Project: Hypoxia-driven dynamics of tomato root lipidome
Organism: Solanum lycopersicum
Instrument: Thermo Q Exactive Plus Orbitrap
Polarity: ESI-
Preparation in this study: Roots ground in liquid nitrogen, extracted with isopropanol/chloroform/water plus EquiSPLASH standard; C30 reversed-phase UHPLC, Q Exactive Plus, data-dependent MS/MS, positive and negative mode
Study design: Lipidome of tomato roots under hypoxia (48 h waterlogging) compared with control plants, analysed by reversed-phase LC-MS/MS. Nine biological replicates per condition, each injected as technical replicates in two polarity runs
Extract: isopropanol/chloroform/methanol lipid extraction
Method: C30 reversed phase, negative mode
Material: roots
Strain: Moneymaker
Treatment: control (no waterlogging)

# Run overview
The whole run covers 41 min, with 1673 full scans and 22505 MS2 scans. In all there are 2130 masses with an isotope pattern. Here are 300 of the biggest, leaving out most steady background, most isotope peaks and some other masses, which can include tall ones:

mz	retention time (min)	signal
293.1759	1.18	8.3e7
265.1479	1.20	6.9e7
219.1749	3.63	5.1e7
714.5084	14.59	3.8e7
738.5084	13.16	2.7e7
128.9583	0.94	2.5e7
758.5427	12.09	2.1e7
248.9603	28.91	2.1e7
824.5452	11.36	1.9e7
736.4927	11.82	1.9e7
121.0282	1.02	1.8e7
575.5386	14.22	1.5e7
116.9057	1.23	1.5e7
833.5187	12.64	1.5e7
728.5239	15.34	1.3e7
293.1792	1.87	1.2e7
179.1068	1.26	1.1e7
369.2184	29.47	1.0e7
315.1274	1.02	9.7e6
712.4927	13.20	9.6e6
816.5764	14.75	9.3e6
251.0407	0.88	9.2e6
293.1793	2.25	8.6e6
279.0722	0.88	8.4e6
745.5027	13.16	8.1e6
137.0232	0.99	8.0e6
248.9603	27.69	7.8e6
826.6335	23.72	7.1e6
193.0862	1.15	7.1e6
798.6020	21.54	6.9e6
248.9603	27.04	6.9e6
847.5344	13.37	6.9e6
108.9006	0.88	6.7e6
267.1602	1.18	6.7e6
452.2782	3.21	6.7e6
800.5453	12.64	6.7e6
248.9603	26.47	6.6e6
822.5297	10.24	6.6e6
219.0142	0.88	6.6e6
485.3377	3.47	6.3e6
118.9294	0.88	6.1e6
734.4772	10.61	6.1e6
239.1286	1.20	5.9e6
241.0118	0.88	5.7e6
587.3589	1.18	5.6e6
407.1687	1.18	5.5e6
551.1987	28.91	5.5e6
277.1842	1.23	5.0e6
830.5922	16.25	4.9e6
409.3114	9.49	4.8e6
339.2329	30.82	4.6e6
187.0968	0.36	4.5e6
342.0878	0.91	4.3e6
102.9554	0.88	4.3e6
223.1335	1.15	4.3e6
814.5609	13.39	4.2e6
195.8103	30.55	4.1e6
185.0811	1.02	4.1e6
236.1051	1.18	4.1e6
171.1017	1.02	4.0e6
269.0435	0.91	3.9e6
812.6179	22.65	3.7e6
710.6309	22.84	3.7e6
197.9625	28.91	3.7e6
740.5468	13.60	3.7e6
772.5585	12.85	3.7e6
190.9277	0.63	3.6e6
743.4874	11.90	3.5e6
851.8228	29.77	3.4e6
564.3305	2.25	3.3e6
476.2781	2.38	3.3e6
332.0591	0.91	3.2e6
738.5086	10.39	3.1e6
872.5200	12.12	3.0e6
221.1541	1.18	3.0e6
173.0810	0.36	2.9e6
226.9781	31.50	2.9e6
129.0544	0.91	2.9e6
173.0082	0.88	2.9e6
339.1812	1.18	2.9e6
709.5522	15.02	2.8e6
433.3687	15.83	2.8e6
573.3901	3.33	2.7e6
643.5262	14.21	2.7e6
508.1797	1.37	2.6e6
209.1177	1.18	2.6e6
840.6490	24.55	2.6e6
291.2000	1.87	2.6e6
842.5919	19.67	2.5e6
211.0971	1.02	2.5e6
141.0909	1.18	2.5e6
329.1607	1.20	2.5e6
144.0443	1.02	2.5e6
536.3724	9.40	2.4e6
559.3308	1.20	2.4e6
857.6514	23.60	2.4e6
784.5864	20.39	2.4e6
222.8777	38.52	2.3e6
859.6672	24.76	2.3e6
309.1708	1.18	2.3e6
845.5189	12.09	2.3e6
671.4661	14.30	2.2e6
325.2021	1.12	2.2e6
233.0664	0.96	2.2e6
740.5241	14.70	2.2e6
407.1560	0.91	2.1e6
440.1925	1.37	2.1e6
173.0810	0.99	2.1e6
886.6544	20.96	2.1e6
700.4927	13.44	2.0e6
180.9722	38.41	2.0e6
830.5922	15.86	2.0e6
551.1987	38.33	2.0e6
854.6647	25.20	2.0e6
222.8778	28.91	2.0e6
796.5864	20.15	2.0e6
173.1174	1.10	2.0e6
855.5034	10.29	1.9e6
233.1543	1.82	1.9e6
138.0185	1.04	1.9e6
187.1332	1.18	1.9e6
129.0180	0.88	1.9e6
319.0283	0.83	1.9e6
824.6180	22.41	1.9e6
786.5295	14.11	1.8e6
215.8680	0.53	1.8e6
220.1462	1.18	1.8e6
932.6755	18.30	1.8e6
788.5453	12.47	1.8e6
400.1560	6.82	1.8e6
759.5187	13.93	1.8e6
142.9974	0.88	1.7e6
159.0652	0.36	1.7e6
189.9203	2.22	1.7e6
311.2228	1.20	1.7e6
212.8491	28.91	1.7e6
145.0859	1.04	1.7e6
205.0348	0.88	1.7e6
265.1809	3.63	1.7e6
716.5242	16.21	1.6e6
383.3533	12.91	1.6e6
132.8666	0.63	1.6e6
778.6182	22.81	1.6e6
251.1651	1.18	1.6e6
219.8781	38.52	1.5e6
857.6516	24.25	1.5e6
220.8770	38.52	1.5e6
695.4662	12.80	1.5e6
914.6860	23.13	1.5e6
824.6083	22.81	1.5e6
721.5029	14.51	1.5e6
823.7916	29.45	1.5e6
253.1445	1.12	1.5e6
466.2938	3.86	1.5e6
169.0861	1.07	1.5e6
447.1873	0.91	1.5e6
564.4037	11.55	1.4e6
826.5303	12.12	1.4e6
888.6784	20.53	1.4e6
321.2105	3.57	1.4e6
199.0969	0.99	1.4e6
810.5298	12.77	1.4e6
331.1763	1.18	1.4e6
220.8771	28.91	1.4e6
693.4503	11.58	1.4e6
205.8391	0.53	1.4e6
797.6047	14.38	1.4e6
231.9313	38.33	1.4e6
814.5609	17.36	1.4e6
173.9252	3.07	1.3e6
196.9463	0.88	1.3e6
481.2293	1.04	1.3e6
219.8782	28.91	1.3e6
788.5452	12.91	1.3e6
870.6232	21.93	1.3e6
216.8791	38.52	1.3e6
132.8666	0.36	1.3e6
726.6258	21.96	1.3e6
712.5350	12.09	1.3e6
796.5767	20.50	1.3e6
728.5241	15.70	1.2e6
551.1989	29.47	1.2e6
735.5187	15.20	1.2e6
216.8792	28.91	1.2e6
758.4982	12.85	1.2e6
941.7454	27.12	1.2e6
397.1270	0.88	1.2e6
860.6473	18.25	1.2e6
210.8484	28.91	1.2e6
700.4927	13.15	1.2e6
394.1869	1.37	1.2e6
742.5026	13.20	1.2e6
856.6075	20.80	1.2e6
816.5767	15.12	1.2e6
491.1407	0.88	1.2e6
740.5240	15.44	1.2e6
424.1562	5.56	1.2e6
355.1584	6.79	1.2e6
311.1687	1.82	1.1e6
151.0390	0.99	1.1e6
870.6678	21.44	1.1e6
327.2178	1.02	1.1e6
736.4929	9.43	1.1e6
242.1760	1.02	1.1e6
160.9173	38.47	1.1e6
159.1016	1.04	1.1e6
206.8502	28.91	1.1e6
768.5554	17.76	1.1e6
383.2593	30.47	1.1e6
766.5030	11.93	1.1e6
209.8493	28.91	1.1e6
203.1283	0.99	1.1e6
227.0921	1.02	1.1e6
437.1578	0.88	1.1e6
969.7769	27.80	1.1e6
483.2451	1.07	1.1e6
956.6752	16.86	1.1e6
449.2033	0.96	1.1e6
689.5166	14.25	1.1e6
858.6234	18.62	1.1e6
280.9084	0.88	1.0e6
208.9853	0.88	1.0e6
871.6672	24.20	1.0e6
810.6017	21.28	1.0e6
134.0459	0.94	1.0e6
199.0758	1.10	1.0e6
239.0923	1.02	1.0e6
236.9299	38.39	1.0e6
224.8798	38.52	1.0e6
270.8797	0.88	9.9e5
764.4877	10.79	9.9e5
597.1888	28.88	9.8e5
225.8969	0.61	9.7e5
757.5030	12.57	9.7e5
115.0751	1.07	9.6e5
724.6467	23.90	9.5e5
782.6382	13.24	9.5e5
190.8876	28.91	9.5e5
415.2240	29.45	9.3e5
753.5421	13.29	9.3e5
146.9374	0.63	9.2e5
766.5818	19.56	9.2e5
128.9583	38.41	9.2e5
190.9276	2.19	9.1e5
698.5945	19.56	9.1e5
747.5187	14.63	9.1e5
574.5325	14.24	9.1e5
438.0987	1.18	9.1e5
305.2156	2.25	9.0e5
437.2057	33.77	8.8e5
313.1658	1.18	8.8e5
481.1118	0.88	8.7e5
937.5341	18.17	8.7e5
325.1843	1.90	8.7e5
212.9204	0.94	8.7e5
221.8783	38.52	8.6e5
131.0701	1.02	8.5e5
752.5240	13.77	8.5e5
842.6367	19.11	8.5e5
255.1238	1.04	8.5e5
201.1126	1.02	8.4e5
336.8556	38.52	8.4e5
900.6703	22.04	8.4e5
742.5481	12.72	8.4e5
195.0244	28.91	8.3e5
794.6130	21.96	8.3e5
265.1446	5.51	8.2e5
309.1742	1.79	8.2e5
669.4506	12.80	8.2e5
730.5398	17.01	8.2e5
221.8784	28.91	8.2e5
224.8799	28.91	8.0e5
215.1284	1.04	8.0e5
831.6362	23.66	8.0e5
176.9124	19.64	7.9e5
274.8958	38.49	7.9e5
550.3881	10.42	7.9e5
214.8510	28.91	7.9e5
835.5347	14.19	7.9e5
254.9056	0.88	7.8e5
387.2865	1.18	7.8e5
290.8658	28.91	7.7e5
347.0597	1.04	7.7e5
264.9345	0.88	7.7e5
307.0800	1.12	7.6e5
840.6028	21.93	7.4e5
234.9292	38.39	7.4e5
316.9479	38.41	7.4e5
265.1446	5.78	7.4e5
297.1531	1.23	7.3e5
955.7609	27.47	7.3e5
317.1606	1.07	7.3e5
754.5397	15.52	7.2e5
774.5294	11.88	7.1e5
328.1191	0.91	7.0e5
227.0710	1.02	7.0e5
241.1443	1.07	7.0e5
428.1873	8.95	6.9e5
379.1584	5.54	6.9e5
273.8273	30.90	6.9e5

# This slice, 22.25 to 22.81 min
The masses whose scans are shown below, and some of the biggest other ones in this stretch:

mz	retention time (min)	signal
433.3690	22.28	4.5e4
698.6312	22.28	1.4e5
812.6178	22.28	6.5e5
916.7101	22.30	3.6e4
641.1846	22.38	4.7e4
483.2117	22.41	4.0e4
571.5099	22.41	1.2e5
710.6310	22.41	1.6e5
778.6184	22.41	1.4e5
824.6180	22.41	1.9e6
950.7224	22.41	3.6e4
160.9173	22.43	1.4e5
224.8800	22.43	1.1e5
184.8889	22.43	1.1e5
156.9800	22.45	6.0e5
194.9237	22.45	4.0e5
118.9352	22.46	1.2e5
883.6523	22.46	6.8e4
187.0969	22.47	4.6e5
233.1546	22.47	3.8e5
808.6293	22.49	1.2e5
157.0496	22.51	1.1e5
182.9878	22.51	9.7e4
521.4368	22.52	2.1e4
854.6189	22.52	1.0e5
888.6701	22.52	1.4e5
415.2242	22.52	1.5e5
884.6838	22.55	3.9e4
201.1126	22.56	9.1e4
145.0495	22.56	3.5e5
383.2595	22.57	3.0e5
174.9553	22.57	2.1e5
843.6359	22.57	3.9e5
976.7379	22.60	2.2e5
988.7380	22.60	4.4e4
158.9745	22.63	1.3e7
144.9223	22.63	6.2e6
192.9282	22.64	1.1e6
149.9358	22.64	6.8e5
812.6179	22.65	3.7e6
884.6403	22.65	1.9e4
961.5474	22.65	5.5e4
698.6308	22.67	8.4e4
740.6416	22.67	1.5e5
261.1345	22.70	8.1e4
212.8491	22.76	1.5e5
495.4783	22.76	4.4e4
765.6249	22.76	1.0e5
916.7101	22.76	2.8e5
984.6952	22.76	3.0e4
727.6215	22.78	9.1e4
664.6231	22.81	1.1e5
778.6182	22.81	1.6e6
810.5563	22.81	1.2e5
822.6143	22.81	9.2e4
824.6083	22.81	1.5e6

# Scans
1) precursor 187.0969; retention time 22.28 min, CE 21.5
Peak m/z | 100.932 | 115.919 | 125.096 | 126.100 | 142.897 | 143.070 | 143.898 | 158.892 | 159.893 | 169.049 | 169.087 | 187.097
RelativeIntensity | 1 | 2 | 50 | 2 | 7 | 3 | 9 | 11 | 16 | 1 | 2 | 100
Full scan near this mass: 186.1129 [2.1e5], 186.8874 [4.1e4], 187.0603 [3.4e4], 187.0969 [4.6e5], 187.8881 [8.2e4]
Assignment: Likely inorganic or metal-containing ion. A better scan would help confirm this.

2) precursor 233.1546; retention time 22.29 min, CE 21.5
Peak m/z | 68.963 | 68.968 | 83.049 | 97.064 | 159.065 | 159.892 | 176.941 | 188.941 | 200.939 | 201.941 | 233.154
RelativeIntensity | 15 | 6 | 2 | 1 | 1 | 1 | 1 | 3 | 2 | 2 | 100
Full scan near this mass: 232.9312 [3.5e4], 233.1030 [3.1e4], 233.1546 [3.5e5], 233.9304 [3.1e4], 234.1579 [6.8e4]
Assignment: Tentative composition C15H21O2-. Another ion of the same compound would help confirm this.

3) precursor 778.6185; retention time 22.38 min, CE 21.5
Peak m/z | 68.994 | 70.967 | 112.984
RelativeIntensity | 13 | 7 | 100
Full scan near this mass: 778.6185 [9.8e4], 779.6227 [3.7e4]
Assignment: Tentative composition C44H85NNaO8-. Another ion of the same compound would help confirm this.

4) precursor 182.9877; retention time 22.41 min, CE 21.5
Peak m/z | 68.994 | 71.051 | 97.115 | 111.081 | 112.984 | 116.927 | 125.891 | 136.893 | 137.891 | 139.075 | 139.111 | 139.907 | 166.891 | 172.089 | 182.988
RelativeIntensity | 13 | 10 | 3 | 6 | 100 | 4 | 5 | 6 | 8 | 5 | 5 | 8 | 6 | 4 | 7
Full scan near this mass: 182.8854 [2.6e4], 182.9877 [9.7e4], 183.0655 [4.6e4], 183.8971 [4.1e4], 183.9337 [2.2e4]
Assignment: Likely inorganic or metal-containing ion. A better scan would help confirm this. The spectrum may be mixed.

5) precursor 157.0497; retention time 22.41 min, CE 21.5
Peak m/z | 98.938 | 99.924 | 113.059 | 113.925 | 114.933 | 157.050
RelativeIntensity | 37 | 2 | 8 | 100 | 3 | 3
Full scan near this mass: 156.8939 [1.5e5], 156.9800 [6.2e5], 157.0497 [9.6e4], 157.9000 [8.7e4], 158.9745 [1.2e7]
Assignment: Likely inorganic or metal-containing ion. The spectrum may be mixed.

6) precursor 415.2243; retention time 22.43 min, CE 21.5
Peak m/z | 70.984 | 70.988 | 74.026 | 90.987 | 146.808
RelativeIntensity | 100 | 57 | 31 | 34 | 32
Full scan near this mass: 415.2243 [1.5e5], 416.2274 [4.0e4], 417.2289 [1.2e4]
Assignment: Tentative composition C23H31N2O5-. A better scan would help confirm this. Much of the strong signal is not assigned to this ion.

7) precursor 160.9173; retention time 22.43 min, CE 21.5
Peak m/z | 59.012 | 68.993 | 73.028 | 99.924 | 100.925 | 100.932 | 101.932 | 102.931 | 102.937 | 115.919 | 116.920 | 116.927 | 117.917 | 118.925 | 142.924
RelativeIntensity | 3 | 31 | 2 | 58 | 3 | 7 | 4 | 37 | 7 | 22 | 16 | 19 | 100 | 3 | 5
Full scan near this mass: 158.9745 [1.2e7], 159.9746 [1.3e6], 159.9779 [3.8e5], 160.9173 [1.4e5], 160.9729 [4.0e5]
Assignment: Likely inorganic or metal-containing ion. The spectrum may be mixed.

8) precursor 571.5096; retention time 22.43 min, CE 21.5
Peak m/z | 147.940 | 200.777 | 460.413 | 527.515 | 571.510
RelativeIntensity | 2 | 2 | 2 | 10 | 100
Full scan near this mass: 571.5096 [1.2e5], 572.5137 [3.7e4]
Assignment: Likely inorganic or metal-containing ion.

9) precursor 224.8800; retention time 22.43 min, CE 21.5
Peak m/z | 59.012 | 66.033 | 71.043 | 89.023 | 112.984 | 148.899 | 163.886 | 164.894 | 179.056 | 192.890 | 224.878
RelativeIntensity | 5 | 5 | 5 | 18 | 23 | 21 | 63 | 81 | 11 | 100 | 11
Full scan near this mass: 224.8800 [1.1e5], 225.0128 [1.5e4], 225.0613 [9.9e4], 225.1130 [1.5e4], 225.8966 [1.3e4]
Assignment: Likely inorganic or metal-containing ion. The spectrum may be mixed.

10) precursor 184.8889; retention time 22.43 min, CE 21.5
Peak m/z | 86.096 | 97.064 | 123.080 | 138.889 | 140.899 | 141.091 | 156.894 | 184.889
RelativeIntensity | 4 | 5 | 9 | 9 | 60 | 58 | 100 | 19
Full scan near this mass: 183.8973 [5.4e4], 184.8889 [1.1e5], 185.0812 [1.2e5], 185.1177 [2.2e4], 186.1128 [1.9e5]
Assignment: Precursor loses CO to 156.894, CO2 to 140.899. The spectrum may be mixed.

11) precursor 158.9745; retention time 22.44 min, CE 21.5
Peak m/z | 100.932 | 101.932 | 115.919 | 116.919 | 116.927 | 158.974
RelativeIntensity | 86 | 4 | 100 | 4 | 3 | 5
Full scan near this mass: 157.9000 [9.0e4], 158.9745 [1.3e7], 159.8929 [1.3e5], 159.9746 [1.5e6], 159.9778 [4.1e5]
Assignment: Likely inorganic or metal-containing ion.

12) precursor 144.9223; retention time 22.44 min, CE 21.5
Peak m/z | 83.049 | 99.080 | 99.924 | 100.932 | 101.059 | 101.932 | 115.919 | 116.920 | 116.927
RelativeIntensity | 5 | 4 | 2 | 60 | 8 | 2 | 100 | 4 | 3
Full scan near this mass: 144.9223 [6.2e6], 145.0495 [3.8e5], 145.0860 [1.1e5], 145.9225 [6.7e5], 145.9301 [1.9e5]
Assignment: Likely inorganic or metal-containing ion.

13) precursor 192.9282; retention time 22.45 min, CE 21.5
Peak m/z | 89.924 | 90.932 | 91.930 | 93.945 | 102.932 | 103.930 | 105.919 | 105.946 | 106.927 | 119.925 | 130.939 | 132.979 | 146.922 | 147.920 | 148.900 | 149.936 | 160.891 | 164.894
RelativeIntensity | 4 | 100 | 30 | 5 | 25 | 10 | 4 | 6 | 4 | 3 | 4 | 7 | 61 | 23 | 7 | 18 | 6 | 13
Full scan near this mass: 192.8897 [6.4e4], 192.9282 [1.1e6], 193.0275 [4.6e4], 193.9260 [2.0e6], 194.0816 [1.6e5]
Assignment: Likely inorganic or metal-containing ion.

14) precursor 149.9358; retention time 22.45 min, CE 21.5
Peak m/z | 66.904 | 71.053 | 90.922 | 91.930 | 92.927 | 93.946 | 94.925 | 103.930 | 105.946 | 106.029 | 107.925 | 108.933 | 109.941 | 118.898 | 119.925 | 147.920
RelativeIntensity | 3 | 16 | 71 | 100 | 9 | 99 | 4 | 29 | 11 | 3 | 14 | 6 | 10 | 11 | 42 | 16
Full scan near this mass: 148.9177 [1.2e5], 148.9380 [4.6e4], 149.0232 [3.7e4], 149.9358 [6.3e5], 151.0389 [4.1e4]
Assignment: Likely inorganic or metal-containing ion.

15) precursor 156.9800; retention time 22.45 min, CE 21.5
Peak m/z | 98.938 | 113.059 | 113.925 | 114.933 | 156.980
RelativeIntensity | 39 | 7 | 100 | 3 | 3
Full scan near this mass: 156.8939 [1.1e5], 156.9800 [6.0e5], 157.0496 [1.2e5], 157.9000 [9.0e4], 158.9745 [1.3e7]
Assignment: Likely inorganic or metal-containing ion.

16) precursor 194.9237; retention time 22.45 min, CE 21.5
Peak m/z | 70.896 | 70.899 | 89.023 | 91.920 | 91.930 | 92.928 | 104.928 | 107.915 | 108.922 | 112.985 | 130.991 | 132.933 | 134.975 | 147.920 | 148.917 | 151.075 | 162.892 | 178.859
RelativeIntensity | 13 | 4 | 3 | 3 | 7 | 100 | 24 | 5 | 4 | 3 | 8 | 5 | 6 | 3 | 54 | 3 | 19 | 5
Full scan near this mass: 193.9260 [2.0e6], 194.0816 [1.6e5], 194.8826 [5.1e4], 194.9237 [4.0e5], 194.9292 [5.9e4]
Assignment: Likely inorganic or metal-containing ion.

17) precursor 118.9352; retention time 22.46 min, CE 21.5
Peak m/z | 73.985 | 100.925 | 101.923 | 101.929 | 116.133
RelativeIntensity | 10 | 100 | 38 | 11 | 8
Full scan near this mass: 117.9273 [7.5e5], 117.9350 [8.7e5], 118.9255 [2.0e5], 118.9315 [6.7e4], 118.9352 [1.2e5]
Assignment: Likely inorganic or metal-containing ion. The spectrum may be mixed.

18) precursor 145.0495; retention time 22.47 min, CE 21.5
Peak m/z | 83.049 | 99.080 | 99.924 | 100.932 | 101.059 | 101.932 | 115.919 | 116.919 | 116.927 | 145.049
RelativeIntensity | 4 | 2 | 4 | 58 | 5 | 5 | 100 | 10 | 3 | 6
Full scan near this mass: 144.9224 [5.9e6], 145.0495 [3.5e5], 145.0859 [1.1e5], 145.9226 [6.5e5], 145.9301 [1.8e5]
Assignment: Likely inorganic or metal-containing ion. The spectrum may be mixed.

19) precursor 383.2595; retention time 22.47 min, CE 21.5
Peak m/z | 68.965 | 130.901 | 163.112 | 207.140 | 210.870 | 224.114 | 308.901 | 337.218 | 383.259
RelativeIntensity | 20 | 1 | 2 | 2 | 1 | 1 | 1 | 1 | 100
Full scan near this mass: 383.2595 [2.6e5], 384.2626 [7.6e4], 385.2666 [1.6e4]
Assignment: C25H35O3-; most likely C25H36O3 as [M-H]-. No structure assigned.

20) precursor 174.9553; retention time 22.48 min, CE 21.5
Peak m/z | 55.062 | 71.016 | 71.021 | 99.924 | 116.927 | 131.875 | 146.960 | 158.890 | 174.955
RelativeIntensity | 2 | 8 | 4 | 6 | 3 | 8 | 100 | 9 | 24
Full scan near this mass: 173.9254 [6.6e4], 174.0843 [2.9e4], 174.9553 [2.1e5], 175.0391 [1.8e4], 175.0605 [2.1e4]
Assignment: Likely inorganic or metal-containing ion.

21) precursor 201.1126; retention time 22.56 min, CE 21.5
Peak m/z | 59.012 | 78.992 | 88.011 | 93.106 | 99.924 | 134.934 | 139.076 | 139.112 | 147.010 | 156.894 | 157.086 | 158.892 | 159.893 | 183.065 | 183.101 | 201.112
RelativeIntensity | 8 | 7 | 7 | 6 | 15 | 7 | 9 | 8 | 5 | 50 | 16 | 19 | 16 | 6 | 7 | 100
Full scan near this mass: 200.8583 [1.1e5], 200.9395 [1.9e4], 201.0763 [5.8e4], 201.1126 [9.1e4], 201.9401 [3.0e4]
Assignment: C10H17O4-; most likely C10H18O4 as [M-H]-. No structure assigned. The spectrum may be mixed.

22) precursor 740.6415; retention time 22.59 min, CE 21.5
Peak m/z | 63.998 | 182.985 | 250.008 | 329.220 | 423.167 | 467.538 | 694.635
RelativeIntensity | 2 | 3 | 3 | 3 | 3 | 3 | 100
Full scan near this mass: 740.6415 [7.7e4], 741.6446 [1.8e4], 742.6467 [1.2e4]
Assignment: Tentative composition C44H86NO7-.
Peak assignments: 694.635 C43H84NO5- loss of CH2O2

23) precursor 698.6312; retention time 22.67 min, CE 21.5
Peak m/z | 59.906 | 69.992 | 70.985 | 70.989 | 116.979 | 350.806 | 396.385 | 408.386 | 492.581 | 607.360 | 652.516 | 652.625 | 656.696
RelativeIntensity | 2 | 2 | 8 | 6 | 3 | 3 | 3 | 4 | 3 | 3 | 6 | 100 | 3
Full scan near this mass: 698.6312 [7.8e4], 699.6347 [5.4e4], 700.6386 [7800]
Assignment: Ion formula C42H84NO6-; adduct and structure open. Class: Sphingolipids. A better scan would help confirm this.
Peak assignments: 408.386 C26H50NO2- | 652.625 C41H82NO4- loss of CH2O2

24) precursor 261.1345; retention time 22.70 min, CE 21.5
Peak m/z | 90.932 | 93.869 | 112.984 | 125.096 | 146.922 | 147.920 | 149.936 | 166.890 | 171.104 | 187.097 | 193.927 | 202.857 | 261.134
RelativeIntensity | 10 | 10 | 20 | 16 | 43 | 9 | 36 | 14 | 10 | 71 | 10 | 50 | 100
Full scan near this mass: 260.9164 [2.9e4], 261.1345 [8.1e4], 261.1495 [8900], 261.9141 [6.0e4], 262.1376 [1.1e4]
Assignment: Ion formula C12H21O6-; adduct and structure open.

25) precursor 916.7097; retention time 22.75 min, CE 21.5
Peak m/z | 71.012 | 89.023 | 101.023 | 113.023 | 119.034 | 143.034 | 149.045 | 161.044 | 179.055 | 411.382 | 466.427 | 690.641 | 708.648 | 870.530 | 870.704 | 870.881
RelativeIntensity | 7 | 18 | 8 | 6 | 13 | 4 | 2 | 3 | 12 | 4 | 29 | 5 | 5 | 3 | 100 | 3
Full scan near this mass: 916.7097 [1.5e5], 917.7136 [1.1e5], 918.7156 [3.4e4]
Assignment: Ion formula C51H98NO12-; adduct and structure open. Class: Sphingolipids.
Peak assignments: 179.055 C6H11O6- | 466.427 C29H56NO3- | 690.641 C44H84NO4- | 870.704 C50H96NO10- loss of CH2O2

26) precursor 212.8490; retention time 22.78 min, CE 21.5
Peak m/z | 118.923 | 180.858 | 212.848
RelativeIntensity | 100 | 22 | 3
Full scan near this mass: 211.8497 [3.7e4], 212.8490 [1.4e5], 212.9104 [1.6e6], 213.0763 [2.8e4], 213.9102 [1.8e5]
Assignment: Likely inorganic or metal-containing ion. The spectrum may be mixed.

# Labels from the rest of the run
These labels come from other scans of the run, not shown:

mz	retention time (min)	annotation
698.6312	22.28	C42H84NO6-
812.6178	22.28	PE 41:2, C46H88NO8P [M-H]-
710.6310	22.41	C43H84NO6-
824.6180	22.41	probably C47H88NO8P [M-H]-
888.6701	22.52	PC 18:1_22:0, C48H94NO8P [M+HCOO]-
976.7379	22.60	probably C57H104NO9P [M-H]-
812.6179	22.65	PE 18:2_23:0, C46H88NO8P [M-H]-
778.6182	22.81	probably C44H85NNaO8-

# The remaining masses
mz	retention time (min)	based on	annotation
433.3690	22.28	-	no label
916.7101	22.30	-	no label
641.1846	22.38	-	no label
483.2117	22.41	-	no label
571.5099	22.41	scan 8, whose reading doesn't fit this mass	no label
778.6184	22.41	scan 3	tentatively C44H85NNaO8-
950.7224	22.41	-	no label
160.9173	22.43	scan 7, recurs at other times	probably an inorganic or metal-containing ion (perhaps background, or a peak's tail)
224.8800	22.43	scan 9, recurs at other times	probably an inorganic or metal-containing ion (perhaps background, or a peak's tail)
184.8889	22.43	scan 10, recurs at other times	no label (perhaps background, or a peak's tail)
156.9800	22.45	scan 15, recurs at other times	probably an inorganic or metal-containing ion (perhaps background, or a peak's tail)
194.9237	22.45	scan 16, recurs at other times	probably an inorganic or metal-containing ion (perhaps background, or a peak's tail)
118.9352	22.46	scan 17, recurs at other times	probably an inorganic or metal-containing ion (perhaps background, or a peak's tail)
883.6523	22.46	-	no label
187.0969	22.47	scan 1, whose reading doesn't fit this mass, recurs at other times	no label (perhaps background, or a peak's tail)
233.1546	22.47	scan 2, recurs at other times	tentatively C15H21O2- (perhaps background, or a peak's tail)
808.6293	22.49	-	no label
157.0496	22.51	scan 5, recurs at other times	probably an inorganic or metal-containing ion (perhaps background, or a peak's tail)
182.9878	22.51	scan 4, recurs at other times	probably an inorganic or metal-containing ion (perhaps background, or a peak's tail)
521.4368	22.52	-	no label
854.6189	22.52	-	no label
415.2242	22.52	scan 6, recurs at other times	tentatively C23H31N2O5- (the spectrum may be mixed) (perhaps background, or a peak's tail)
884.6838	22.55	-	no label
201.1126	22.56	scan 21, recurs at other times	probably C10H18O4 [M-H]- (the spectrum may be mixed) (perhaps background, or a peak's tail)
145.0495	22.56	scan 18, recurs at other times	probably an inorganic or metal-containing ion (perhaps background, or a peak's tail)
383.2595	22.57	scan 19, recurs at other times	probably C25H36O3 [M-H]- (perhaps background, or a peak's tail)
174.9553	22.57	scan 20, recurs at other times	probably an inorganic or metal-containing ion (perhaps background, or a peak's tail)
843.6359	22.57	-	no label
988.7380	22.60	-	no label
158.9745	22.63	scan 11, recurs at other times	probably an inorganic or metal-containing ion (perhaps background, or a peak's tail)
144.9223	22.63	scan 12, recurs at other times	probably an inorganic or metal-containing ion (perhaps background, or a peak's tail)
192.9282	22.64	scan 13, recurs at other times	probably an inorganic or metal-containing ion (perhaps background, or a peak's tail)
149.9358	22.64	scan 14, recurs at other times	probably an inorganic or metal-containing ion (perhaps background, or a peak's tail)
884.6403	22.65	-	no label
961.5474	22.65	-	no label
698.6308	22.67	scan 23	probably C42H84NO6-
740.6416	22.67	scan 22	tentatively C44H86NO7-
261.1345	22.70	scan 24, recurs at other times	probably C12H21O6- (perhaps background, or a peak's tail)
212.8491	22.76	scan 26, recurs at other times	probably an inorganic or metal-containing ion (perhaps background, or a peak's tail)
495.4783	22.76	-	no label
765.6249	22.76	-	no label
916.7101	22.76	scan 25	C51H98NO12-
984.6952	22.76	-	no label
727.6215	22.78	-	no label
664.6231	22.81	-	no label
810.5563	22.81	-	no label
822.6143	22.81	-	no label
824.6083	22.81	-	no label